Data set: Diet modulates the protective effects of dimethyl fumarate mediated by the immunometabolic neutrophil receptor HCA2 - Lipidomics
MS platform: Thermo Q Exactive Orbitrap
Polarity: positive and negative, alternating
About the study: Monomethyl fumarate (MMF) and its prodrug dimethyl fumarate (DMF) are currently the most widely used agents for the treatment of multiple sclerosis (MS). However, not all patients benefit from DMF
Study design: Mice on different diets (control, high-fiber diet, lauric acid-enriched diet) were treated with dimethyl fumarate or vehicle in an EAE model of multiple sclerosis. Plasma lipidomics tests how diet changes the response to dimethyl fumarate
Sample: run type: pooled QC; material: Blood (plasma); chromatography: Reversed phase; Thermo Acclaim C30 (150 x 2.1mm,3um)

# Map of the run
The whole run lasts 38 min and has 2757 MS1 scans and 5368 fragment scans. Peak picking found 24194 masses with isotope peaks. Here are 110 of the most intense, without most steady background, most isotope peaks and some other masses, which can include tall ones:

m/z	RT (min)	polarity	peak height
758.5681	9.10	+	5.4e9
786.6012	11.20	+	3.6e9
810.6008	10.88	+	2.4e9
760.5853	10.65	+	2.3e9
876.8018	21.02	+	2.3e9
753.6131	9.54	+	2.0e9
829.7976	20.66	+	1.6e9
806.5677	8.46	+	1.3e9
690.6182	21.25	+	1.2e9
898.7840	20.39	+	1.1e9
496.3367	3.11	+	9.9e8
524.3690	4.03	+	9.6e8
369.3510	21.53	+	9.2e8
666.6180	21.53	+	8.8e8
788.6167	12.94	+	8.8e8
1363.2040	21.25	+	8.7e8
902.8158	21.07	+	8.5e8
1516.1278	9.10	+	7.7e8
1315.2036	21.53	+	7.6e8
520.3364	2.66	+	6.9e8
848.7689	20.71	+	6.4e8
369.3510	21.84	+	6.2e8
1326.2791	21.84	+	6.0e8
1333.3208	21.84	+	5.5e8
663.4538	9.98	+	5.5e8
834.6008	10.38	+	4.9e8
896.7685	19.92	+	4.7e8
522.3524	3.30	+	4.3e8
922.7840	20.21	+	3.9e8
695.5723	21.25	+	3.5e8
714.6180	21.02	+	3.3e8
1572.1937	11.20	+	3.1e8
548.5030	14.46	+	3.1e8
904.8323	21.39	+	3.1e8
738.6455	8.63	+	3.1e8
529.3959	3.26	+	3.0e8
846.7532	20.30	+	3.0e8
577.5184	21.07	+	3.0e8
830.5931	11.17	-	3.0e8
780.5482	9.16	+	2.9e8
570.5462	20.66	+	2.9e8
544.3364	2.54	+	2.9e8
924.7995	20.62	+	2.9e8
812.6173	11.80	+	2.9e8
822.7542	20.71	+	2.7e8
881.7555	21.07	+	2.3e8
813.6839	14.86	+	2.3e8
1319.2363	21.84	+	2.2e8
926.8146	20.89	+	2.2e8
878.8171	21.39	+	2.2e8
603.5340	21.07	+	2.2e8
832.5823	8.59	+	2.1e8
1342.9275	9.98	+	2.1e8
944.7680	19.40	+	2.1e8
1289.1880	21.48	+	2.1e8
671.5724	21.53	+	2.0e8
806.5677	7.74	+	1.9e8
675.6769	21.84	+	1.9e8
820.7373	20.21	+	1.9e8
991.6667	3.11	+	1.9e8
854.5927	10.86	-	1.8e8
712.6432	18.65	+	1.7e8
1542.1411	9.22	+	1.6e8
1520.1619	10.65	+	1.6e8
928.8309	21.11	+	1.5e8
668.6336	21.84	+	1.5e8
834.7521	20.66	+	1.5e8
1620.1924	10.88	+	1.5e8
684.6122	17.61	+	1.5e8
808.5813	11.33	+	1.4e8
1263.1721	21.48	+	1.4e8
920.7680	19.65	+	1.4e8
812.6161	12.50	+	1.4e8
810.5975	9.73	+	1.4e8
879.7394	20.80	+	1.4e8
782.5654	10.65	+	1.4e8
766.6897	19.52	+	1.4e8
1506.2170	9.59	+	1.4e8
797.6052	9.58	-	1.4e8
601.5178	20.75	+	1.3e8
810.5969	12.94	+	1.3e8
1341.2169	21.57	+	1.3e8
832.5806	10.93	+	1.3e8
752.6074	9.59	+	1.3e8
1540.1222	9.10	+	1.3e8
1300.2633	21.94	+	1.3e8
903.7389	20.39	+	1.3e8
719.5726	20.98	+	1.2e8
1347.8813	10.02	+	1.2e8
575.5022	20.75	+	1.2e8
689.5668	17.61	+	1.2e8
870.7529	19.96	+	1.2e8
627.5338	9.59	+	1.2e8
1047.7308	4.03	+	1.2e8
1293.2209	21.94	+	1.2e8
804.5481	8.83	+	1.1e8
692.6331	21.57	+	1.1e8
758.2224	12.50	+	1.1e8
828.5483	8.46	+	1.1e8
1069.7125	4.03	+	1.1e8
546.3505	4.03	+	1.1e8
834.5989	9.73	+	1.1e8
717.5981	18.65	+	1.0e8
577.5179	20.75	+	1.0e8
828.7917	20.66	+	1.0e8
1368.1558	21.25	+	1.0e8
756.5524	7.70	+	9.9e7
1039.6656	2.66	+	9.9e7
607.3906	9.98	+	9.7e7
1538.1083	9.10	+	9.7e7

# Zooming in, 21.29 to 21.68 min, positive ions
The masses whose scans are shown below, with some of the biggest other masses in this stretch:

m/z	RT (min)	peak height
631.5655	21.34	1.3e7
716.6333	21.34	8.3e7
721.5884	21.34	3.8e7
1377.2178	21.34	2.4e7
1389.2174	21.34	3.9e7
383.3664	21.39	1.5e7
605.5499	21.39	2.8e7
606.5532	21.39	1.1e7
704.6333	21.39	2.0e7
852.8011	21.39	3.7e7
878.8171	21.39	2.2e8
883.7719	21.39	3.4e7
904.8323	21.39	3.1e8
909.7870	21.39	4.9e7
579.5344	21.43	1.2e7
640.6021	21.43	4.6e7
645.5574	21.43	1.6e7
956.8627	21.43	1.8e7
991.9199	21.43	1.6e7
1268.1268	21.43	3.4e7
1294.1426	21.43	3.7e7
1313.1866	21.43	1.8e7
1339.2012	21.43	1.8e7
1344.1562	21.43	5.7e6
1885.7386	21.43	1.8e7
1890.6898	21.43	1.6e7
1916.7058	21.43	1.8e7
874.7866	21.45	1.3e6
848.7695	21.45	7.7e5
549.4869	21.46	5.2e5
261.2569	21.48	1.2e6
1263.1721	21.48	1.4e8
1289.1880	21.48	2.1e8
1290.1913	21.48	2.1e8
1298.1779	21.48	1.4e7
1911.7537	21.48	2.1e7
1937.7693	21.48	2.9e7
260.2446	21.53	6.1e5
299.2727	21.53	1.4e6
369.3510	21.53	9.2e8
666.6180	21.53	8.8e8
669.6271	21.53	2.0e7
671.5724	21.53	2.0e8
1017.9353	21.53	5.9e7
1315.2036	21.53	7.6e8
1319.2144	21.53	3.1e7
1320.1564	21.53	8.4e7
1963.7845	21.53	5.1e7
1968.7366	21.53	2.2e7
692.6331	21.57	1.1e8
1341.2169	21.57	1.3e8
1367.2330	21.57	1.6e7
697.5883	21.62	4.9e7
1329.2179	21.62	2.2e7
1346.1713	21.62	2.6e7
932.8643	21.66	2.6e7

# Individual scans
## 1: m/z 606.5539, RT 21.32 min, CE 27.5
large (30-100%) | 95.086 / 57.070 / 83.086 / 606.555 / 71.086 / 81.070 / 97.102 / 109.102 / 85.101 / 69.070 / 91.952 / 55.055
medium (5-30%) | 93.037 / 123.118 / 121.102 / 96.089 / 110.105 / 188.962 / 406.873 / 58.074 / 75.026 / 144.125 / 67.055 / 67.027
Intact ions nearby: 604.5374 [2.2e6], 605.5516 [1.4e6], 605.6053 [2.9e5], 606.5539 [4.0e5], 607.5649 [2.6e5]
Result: Ion formula probably C39H73O4+. What was isolated is the M+1 isotope of that ion. (p = 0.80)

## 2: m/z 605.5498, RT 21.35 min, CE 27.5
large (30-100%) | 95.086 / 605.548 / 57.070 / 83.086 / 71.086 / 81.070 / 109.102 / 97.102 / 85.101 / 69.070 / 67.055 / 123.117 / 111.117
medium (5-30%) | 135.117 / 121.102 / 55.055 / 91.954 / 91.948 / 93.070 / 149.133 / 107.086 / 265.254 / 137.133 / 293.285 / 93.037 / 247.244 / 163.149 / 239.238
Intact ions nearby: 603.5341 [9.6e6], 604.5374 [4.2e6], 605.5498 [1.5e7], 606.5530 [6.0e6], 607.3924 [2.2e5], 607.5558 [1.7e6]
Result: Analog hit: DG 34:1 | [M+H-H2O]+ | delta +28.0313 | +C2H4. 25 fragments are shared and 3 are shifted. Ion formula C39H73O4+. Most simply C2H4 more (chain two carbons longer, or two methyls), position undetermined. The link is tentative.
Fragment ions: 55.055: C4H7+; 57.070: C4H9+; 67.055: C5H7+; 69.070: C5H9+; 71.086: C5H11+; 81.070: C6H9+; 83.086: C6H11+; 85.101: C6H13+; 93.070: C7H9+; 95.086: C7H11+; 97.102: C7H13+; 107.086: C8H11+; 109.102: C8H13+; 111.117: C8H15+; 121.102: C9H13+; 123.117: C9H15+; 135.117: C10H15+; 137.133: C10H17+; 149.133: C11H17+; 163.149: C12H19+; 239.238: C16H31O+; 247.244: C18H31+; 265.254: C18H33O+; 293.285: C20H37O+; 605.548: C39H73O4+ precursor

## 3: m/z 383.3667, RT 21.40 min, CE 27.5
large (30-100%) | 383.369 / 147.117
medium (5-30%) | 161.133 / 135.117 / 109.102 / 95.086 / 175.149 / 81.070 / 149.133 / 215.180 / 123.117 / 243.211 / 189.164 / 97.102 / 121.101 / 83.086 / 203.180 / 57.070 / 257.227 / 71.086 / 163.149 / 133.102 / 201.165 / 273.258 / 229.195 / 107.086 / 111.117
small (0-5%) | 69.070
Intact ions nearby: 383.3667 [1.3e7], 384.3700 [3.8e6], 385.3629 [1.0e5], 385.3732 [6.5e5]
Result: Composition C28H47+; not identified further. (p = 1.00).
Fragment ions: 57.070: C4H9+; 69.070: C5H9+; 71.086: C5H11+; 81.070: C6H9+; 83.086: C6H11+; 95.086: C7H11+; 97.102: C7H13+; 107.086: C8H11+; 109.102: C8H13+; 111.117: C8H15+; 121.101: C9H13+; 123.117: C9H15+; 133.102: C10H13+; 135.117: C10H15+; 147.117: C11H15+; 149.133: C11H17+; 161.133: C12H17+; 163.149: C12H19+; 175.149: C13H19+; 189.164: C14H21+ (C14H26 lost); 201.165: C15H21+ (C13H26 lost); 203.180: C15H23+ (C13H24 lost); 215.180: C16H23+ (C12H24 lost); 229.195: C17H25+ (C11H22 lost); 243.211: C18H27+ (C10H20 lost); 257.227: C19H29+ (C9H18 lost); 273.258: C20H33+ (C8H14 lost); 383.369: C28H47+ precursor

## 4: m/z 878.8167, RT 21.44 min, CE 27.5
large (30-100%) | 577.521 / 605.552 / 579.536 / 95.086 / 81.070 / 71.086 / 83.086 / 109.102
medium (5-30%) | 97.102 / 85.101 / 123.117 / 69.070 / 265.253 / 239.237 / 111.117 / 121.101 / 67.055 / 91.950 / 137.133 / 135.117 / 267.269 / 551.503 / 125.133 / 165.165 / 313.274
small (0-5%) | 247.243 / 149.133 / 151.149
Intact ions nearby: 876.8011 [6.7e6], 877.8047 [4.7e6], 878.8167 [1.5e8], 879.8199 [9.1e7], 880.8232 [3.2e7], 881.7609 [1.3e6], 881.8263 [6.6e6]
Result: Level 3: TG 52:1 | C55H104O6 | [M+NH4]+. Sum composition; the individual chains are not resolved.
Fragment ions: 67.055: C5H7+; 69.070: C5H9+; 71.086: C5H11+; 81.070: C6H9+; 83.086: C6H11+; 85.101: C6H13+; 95.086: C7H11+; 97.102: C7H13+; 109.102: C8H13+; 111.117: C8H15+; 121.101: C9H13+; 123.117: C9H15+; 125.133: C9H17+; 135.117: C10H15+; 137.133: C10H17+; 149.133: C11H17+; 165.165: C12H21+; 239.237: C16H31O+; 247.243: C18H31+; 265.253: C18H33O+; 267.269: C18H35O+; 313.274: C19H37O3+; 551.503: C35H67O4+; 577.521: C37H69O4+; 579.536: C37H71O4+; 605.552: C39H73O4+

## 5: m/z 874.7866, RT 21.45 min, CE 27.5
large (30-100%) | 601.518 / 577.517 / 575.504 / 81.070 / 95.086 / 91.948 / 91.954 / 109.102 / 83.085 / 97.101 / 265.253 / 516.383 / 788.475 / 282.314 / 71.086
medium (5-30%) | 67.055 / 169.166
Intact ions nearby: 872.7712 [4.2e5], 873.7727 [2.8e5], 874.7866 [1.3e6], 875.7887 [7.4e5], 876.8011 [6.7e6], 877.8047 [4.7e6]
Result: Composition C55H104NO6+; not identified further. (p = 1.00). Likely class: Glycerolipids.
Fragment ions: 67.055: C5H7+; 71.086: C5H11+; 81.070: C6H9+; 83.085: C6H11+; 95.086: C7H11+; 97.101: C7H13+; 109.102: C8H13+; 265.253: C18H33O+; 282.314: C19H40N+; 575.504: C37H67O4+; 577.517: C37H69O4+; 601.518: C39H69O4+

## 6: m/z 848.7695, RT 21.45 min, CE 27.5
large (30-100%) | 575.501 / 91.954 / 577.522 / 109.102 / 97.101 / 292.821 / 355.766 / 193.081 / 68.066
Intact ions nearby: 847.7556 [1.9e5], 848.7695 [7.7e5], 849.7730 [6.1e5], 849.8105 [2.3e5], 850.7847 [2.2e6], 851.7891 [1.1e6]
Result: Ion formula probably C53H102NO6+.
Fragment ions: 97.101: C7H13+; 109.102: C8H13+; 575.501: C37H67O4+; 577.522: C37H69O4+

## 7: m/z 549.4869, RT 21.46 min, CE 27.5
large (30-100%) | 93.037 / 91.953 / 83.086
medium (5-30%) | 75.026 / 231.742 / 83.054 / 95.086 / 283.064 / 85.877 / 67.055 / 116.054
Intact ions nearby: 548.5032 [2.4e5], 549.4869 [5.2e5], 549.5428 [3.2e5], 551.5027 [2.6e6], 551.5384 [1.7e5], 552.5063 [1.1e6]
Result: Composition C35H65O4+; not identified further. A better scan would help confirm this. Much of the strong signal is not assigned to this ion.

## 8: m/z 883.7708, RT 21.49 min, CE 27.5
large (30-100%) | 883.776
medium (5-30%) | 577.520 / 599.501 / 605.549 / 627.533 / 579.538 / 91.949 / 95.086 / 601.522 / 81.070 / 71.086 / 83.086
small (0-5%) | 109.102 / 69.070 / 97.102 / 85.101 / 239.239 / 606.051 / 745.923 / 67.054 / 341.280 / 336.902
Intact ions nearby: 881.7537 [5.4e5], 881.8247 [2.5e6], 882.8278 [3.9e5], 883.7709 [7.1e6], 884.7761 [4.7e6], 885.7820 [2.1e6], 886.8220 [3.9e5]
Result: Comes out with scan 4, and the two masses fit one molecule, C55H104O6, as [M+NH4]+ there and [M+Na]+ here. The ion is then C55H104NaO6+.
Fragment ions: 67.054: C5H7+; 69.070: C5H9+; 71.086: C5H11+; 81.070: C6H9+; 83.086: C6H11+; 85.101: C6H13+; 95.086: C7H11+; 97.102: C7H13+; 109.102: C8H13+; 239.239: C16H31O+; 599.501: C37H68NaO4+; 627.533: C39H72NaO4+; 883.776: C55H104NaO6+ precursor

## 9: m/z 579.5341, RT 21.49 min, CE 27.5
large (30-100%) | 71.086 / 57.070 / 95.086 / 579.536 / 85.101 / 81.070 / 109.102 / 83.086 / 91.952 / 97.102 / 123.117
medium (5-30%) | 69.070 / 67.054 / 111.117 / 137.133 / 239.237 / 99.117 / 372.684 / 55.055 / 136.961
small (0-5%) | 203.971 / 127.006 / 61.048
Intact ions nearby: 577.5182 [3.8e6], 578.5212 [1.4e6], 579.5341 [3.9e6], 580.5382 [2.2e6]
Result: Composition C37H71O4+; not identified further. (p = 1.00).
Fragment ions: 55.055: C4H7+; 57.070: C4H9+; 67.054: C5H7+; 69.070: C5H9+; 71.086: C5H11+; 81.070: C6H9+; 83.086: C6H11+; 85.101: C6H13+; 95.086: C7H11+; 97.102: C7H13+; 99.117: C7H15+; 109.102: C8H13+; 111.117: C8H15+; 123.117: C9H15+; 137.133: C10H17+; 239.237: C16H31O+; 579.536: C37H71O4+ precursor

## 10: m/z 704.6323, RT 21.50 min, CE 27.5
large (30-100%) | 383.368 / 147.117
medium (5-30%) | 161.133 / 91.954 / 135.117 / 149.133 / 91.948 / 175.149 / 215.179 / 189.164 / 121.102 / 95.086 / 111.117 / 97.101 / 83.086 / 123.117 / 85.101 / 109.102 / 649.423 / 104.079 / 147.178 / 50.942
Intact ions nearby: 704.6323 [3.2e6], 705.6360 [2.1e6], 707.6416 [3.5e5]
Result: C48H82NO2+; most likely C48H78O2 as [M+NH4]+. No structure assigned. (p = 0.96).
Candidates for C48H78O2 [M+NH4]+, with the chance of each: CCCCCC=CCC=CCC=CCCCCCCC(=O)OC1CCC2(C)C(=CCC3C2CCC2(C)C(C(C)C=CC(C)C(C)C)CCC32)C1 (50%); CCC=CCC=CCC=CCC=CCCCCCC(=O)OC1CCC2(C)C(=CCC3C2CCC2(C)C(C(C)CCC(CC)C(C)C)CCC32)C1 (6%); none of these (44%)
Fragment ions: 83.086: C6H11+; 85.101: C6H13+; 95.086: C7H11+; 97.101: C7H13+; 109.102: C8H13+; 111.117: C8H15+; 121.102: C9H13+; 123.117: C9H15+; 135.117: C10H15+; 147.117: C11H15+; 149.133: C11H17+; 161.133: C12H17+; 175.149: C13H19+; 189.164: C14H21+; 215.179: C16H23+; 383.368: C28H47+

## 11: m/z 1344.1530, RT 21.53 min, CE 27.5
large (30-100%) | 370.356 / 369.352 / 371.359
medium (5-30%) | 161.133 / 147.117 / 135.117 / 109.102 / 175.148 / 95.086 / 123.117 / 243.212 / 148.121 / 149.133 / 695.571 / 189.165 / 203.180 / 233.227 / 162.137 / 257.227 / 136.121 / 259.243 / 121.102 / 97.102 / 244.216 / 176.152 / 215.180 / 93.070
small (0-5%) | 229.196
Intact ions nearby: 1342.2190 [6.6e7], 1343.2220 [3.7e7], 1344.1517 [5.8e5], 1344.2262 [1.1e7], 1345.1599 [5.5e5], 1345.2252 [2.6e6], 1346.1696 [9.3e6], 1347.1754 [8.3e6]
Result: Not annotated. The spectrum may be mixed.

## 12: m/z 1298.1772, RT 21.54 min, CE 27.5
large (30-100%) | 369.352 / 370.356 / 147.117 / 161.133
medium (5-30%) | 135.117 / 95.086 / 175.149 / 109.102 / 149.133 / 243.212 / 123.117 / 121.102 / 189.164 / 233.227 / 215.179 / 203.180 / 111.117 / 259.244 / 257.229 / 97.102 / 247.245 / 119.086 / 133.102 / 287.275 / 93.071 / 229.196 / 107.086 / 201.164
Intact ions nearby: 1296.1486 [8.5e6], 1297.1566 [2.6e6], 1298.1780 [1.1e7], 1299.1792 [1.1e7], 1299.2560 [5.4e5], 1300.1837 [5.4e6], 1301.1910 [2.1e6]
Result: Lipid CE 18:2 (C45H76O2, [2M+H]+); chains and positions are not fixed. This ion alone may not settle the call. (p = 0.91).
Fragment ions: 93.071: C7H9+; 95.086: C7H11+; 97.102: C7H13+; 107.086: C8H11+; 109.102: C8H13+; 111.117: C8H15+; 119.086: C9H11+; 121.102: C9H13+; 123.117: C9H15+; 133.102: C10H13+; 135.117: C10H15+; 147.117: C11H15+; 149.133: C11H17+; 161.133: C12H17+; 175.149: C13H19+; 189.164: C14H21+; 201.164: C15H21+; 203.180: C15H23+; 215.179: C16H23+; 229.196: C17H25+; 233.227: C17H29+; 243.212: C18H27+; 247.245: C18H31+; 257.229: C19H29+; 259.244: C19H31+; 287.275: C21H35+; 369.352: C27H45+

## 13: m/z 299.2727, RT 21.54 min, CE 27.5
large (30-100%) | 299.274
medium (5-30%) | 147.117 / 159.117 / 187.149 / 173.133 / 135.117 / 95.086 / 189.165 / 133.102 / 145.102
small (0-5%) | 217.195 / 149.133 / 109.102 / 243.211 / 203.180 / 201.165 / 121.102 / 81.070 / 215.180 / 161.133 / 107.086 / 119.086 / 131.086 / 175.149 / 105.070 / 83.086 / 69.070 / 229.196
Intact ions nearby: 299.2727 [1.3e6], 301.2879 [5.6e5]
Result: Composition C22H35+; not identified further. (p = 0.98).
Fragment ions: 69.070: C5H9+; 81.070: C6H9+; 83.086: C6H11+; 95.086: C7H11+; 105.070: C8H9+ (C14H26 lost); 107.086: C8H11+ (C14H24 lost); 109.102: C8H13+ (C14H22 lost); 119.086: C9H11+ (C13H24 lost); 121.102: C9H13+ (C13H22 lost); 131.086: C10H11+ (C12H24 lost); 133.102: C10H13+ (C12H22 lost); 135.117: C10H15+ (C12H20 lost); 145.102: C11H13+ (C11H22 lost); 147.117: C11H15+ (C11H20 lost); 149.133: C11H17+ (C11H18 lost); 159.117: C12H15+ (C10H20 lost); 161.133: C12H17+ (C10H18 lost); 173.133: C13H17+ (C9H18 lost); 175.149: C13H19+ (C9H16 lost); 187.149: C14H19+ (C8H16 lost); 189.165: C14H21+ (C8H14 lost); 201.165: C15H21+ (C7H14 lost); 203.180: C15H23+ (C7H12 lost); 215.180: C16H23+ (C6H12 lost); 217.195: C16H25+ (C6H10 lost); 229.196: C17H25+ (C5H10 lost); 243.211: C18H27+ (C4H8 lost); 299.274: C22H35+ precursor

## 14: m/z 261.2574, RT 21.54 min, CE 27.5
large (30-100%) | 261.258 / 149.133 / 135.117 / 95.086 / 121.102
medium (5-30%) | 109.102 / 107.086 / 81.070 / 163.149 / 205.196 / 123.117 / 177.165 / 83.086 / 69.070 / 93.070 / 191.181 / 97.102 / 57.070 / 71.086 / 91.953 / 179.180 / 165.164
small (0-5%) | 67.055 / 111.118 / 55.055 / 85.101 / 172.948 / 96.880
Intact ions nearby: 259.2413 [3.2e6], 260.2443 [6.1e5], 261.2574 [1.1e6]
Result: Composition C19H33+; not identified further. (p = 1.00).
Fragment ions: 55.055: C4H7+; 57.070: C4H9+; 67.055: C5H7+ (C14H26 lost); 69.070: C5H9+ (C14H24 lost); 71.086: C5H11+ (C14H22 lost); 81.070: C6H9+ (C13H24 lost); 83.086: C6H11+ (C13H22 lost); 85.101: C6H13+ (C13H20 lost); 93.070: C7H9+ (C12H24 lost); 95.086: C7H11+ (C12H22 lost); 97.102: C7H13+ (C12H20 lost); 107.086: C8H11+ (C11H22 lost); 109.102: C8H13+ (C11H20 lost); 111.118: C8H15+ (C11H18 lost); 121.102: C9H13+ (C10H20 lost); 123.117: C9H15+ (C10H18 lost); 135.117: C10H15+ (C9H18 lost); 149.133: C11H17+ (C8H16 lost); 163.149: C12H19+ (C7H14 lost); 165.164: C12H21+ (C7H12 lost); 177.165: C13H21+ (C6H12 lost); 179.180: C13H23+ (C6H10 lost); 191.181: C14H23+ (C5H10 lost); 205.196: C15H25+ (C4H8 lost); 261.258: C19H33+ precursor

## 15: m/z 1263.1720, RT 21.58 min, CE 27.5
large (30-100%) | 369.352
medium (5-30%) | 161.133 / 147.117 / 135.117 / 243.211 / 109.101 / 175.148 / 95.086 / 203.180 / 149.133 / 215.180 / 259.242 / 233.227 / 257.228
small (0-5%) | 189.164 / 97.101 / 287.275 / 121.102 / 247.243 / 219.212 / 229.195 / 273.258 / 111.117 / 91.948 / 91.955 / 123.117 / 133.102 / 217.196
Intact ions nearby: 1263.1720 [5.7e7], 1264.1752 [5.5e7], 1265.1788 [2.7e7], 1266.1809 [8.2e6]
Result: Probably CE 16:1, C43H74O2, as [2M+NH4]+. This ion alone may not settle the call. (p = 0.89).
Fragment ions: 95.086: C7H11+; 97.101: C7H13+; 109.101: C8H13+; 121.102: C9H13+; 135.117: C10H15+; 147.117: C11H15+; 149.133: C11H17+; 161.133: C12H17+; 175.148: C13H19+; 189.164: C14H21+; 203.180: C15H23+; 215.180: C16H23+; 233.227: C17H29+; 243.211: C18H27+; 257.228: C19H29+; 259.242: C19H31+; 287.275: C21H35+; 369.352: C27H45+

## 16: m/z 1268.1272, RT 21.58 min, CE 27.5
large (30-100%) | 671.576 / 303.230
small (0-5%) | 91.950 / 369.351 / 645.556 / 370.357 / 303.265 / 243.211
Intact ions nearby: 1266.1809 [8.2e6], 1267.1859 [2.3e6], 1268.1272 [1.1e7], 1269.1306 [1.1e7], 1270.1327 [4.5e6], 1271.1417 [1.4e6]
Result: Appears at about the same time as scan 15, and the two masses fit one molecule, C43H74O2, as [2M+NH4]+ there and [2M+Na]+ here. That would make the ion C86H148NaO4+.

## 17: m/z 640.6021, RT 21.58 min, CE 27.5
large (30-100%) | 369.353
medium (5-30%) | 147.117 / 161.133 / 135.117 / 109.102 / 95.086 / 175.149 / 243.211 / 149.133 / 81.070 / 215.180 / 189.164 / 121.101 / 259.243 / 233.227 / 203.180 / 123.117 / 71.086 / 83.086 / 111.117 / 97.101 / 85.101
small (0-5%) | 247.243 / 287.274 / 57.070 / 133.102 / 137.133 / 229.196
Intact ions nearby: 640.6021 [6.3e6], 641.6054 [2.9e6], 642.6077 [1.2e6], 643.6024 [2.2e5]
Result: Comes out with scan 15, and the two masses fit one molecule, C43H74O2, as [2M+NH4]+ there and [M+NH4]+ here. [M+NH4]+ of CE 16:1, C43H74O2 (rule-based lipid annotation).
Fragment ions: 57.070: C4H9+; 71.086: C5H11+; 81.070: C6H9+; 83.086: C6H11+; 85.101: C6H13+; 95.086: C7H11+; 97.101: C7H13+; 109.102: C8H13+; 111.117: C8H15+; 121.101: C9H13+; 123.117: C9H15+; 133.102: C10H13+; 135.117: C10H15+; 137.133: C10H17+; 147.117: C11H15+; 149.133: C11H17+; 161.133: C12H17+; 175.149: C13H19+; 189.164: C14H21+; 203.180: C15H23+; 215.180: C16H23+; 229.196: C17H25+; 233.227: C17H29+; 243.211: C18H27+; 247.243: C18H31+; 259.243: C19H31+; 287.274: C21H35+; 369.353: C27H45+

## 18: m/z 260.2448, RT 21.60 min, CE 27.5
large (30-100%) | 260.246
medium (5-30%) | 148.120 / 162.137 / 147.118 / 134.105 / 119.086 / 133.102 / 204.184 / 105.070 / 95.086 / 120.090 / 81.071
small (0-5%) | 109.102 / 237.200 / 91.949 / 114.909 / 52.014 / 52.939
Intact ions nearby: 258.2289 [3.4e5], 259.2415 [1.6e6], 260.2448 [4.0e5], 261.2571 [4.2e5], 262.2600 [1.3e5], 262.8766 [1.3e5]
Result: Neutral losses: C4H8 to 204.184.

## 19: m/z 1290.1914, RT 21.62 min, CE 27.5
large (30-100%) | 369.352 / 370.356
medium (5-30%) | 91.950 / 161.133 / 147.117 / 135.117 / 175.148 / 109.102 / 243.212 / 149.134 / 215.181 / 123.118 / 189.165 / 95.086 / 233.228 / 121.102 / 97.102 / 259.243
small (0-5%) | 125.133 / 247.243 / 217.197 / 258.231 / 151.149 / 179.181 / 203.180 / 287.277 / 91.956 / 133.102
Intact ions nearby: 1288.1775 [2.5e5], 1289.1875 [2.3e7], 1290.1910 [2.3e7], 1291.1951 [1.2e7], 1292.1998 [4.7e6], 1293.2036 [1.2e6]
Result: Not annotated.

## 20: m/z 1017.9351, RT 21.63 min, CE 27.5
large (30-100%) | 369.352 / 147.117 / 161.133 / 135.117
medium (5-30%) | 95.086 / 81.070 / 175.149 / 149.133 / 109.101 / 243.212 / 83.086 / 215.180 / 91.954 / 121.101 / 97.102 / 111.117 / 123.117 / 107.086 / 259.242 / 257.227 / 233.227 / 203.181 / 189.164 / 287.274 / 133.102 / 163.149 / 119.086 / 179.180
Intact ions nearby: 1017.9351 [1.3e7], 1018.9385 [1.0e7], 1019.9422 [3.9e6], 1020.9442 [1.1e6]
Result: Unknown.

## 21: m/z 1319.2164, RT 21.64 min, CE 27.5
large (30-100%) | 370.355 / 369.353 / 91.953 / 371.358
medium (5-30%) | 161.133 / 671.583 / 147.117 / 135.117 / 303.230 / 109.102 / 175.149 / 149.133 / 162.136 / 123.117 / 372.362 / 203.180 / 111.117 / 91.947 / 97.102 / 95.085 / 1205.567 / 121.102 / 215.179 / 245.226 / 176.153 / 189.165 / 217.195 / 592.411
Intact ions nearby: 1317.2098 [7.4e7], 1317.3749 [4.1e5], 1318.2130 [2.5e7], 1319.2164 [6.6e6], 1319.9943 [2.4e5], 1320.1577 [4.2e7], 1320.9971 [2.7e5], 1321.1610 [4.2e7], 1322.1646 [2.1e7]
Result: No annotation.

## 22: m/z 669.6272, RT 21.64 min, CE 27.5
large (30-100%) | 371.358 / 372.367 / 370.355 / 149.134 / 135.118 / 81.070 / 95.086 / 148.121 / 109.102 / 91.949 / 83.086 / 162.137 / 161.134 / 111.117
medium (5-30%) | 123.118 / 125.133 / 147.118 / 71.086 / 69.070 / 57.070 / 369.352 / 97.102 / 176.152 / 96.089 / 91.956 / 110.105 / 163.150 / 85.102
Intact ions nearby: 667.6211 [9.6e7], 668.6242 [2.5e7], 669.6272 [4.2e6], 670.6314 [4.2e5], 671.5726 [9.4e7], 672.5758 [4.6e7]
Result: Ion formula probably C44H81N2O2+. This ion alone may not settle the call. (p = 0.58).
Fragment ions: 57.070: C4H9+; 69.070: C5H9+; 71.086: C5H11+; 81.070: C6H9+; 83.086: C6H11+; 85.102: C6H13+; 95.086: C7H11+; 97.102: C7H13+; 109.102: C8H13+; 111.117: C8H15+; 123.118: C9H15+; 125.133: C9H17+; 135.118: C10H15+; 147.118: C11H15+; 149.134: C11H17+; 161.134: C12H17+; 371.358: C26H45N+•; 372.367: C26H46N+

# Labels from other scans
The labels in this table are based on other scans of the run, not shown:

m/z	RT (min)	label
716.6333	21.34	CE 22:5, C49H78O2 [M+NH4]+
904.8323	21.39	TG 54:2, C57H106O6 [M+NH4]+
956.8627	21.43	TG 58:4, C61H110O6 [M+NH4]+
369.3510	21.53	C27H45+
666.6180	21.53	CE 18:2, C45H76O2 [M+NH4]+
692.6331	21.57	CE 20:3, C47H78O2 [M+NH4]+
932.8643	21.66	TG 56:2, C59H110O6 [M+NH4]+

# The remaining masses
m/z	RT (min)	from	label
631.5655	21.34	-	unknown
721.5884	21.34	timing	probably [M+Na]+ of the molecule that gives 716.6333 (CE 22:5)
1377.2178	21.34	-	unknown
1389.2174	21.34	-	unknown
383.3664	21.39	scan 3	C28H47+
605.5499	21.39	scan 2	C39H73O4+
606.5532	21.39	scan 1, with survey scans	probably an isotope peak of 605.5499
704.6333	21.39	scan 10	probably C48H78O2 [M+NH4]+
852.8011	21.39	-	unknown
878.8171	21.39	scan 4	TG 52:1, C55H104O6 [M+NH4]+
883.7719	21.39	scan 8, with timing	probably [M+Na]+ of the molecule that gives 878.8171 (TG 52:1)
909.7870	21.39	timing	probably [M+Na]+ of the molecule that gives 904.8323 (TG 54:2)
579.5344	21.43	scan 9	C37H71O4+
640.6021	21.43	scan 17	CE 16:1, C43H74O2 [M+NH4]+
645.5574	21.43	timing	probably [M+Na]+ of the molecule that gives 640.6021 (CE 16:1)
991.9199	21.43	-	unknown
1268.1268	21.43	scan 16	probably C86H148NaO4+ (the spectrum may be mixed)
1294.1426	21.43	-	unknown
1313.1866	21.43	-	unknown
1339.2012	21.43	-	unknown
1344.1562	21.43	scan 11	unknown
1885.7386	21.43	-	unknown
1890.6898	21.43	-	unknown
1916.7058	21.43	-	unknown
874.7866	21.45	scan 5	C55H104NO6+
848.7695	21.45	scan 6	tentatively C53H102NO6+
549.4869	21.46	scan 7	probably C35H65O4+ (the spectrum may be mixed)
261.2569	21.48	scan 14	C19H33+
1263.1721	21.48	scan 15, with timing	probably [2M+NH4]+ of the molecule that gives 640.6021 (CE 16:1)
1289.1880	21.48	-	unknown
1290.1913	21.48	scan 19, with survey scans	probably an isotope peak of 1289.1880
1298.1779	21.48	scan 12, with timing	probably [2M+H]+ of the molecule that gives 666.6180 (CE 18:2)
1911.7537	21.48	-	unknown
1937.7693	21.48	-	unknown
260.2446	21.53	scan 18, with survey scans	probably an isotope peak of 259.2414
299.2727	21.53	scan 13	C22H35+
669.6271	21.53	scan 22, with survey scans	probably an isotope peak of 666.6180, and not the ion that its scan alone suggests
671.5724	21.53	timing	probably [M+Na]+ of the molecule that gives 666.6180 (CE 18:2)
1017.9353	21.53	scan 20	unknown
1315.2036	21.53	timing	probably [2M+NH4]+ of the molecule that gives 666.6180 (CE 18:2)
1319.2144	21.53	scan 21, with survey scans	probably an isotope peak of 1315.2036
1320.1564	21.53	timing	probably [2M+Na]+ of the molecule that gives 666.6180 (CE 18:2)
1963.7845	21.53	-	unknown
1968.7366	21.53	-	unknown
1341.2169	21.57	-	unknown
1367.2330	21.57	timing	probably [2M+NH4]+ of the molecule that gives 692.6331 (CE 20:3)
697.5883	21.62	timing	probably [M+Na]+ of the molecule that gives 692.6331 (CE 20:3)
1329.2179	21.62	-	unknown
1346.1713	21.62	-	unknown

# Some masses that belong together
- At 21.34 min, 2 masses probably come from one molecule, CE 22:5 (C49H78O2): 716.6333 [M+NH4]+ and 721.5884 [M+Na]+.
- At 21.39 min, 2 masses probably come from one molecule, TG 52:1 (C55H104O6): 878.8171 [M+NH4]+ and 883.7719 [M+Na]+.
- At 21.39 min, 2 masses probably come from one molecule, TG 54:2 (C57H106O6): 904.8323 [M+NH4]+ and 909.7870 [M+Na]+.
- At 21.43 min, 3 masses probably come from one molecule, CE 16:1 (C43H74O2): 640.6021 [M+NH4]+, 645.5574 [M+Na]+ and 1263.1721 [2M+NH4]+.
- At 21.53 min, 5 masses probably come from one molecule, CE 18:2 (C45H76O2): 666.6180 [M+NH4]+, 671.5724 [M+Na]+, 1298.1779 [2M+H]+, 1320.1564 [2M+Na]+ and 1315.2036 [2M+NH4]+.
- At 21.57 min, 3 masses probably come from one molecule, CE 20:3 (C47H78O2): 692.6331 [M+NH4]+, 697.5883 [M+Na]+ and 1367.2330 [2M+NH4]+.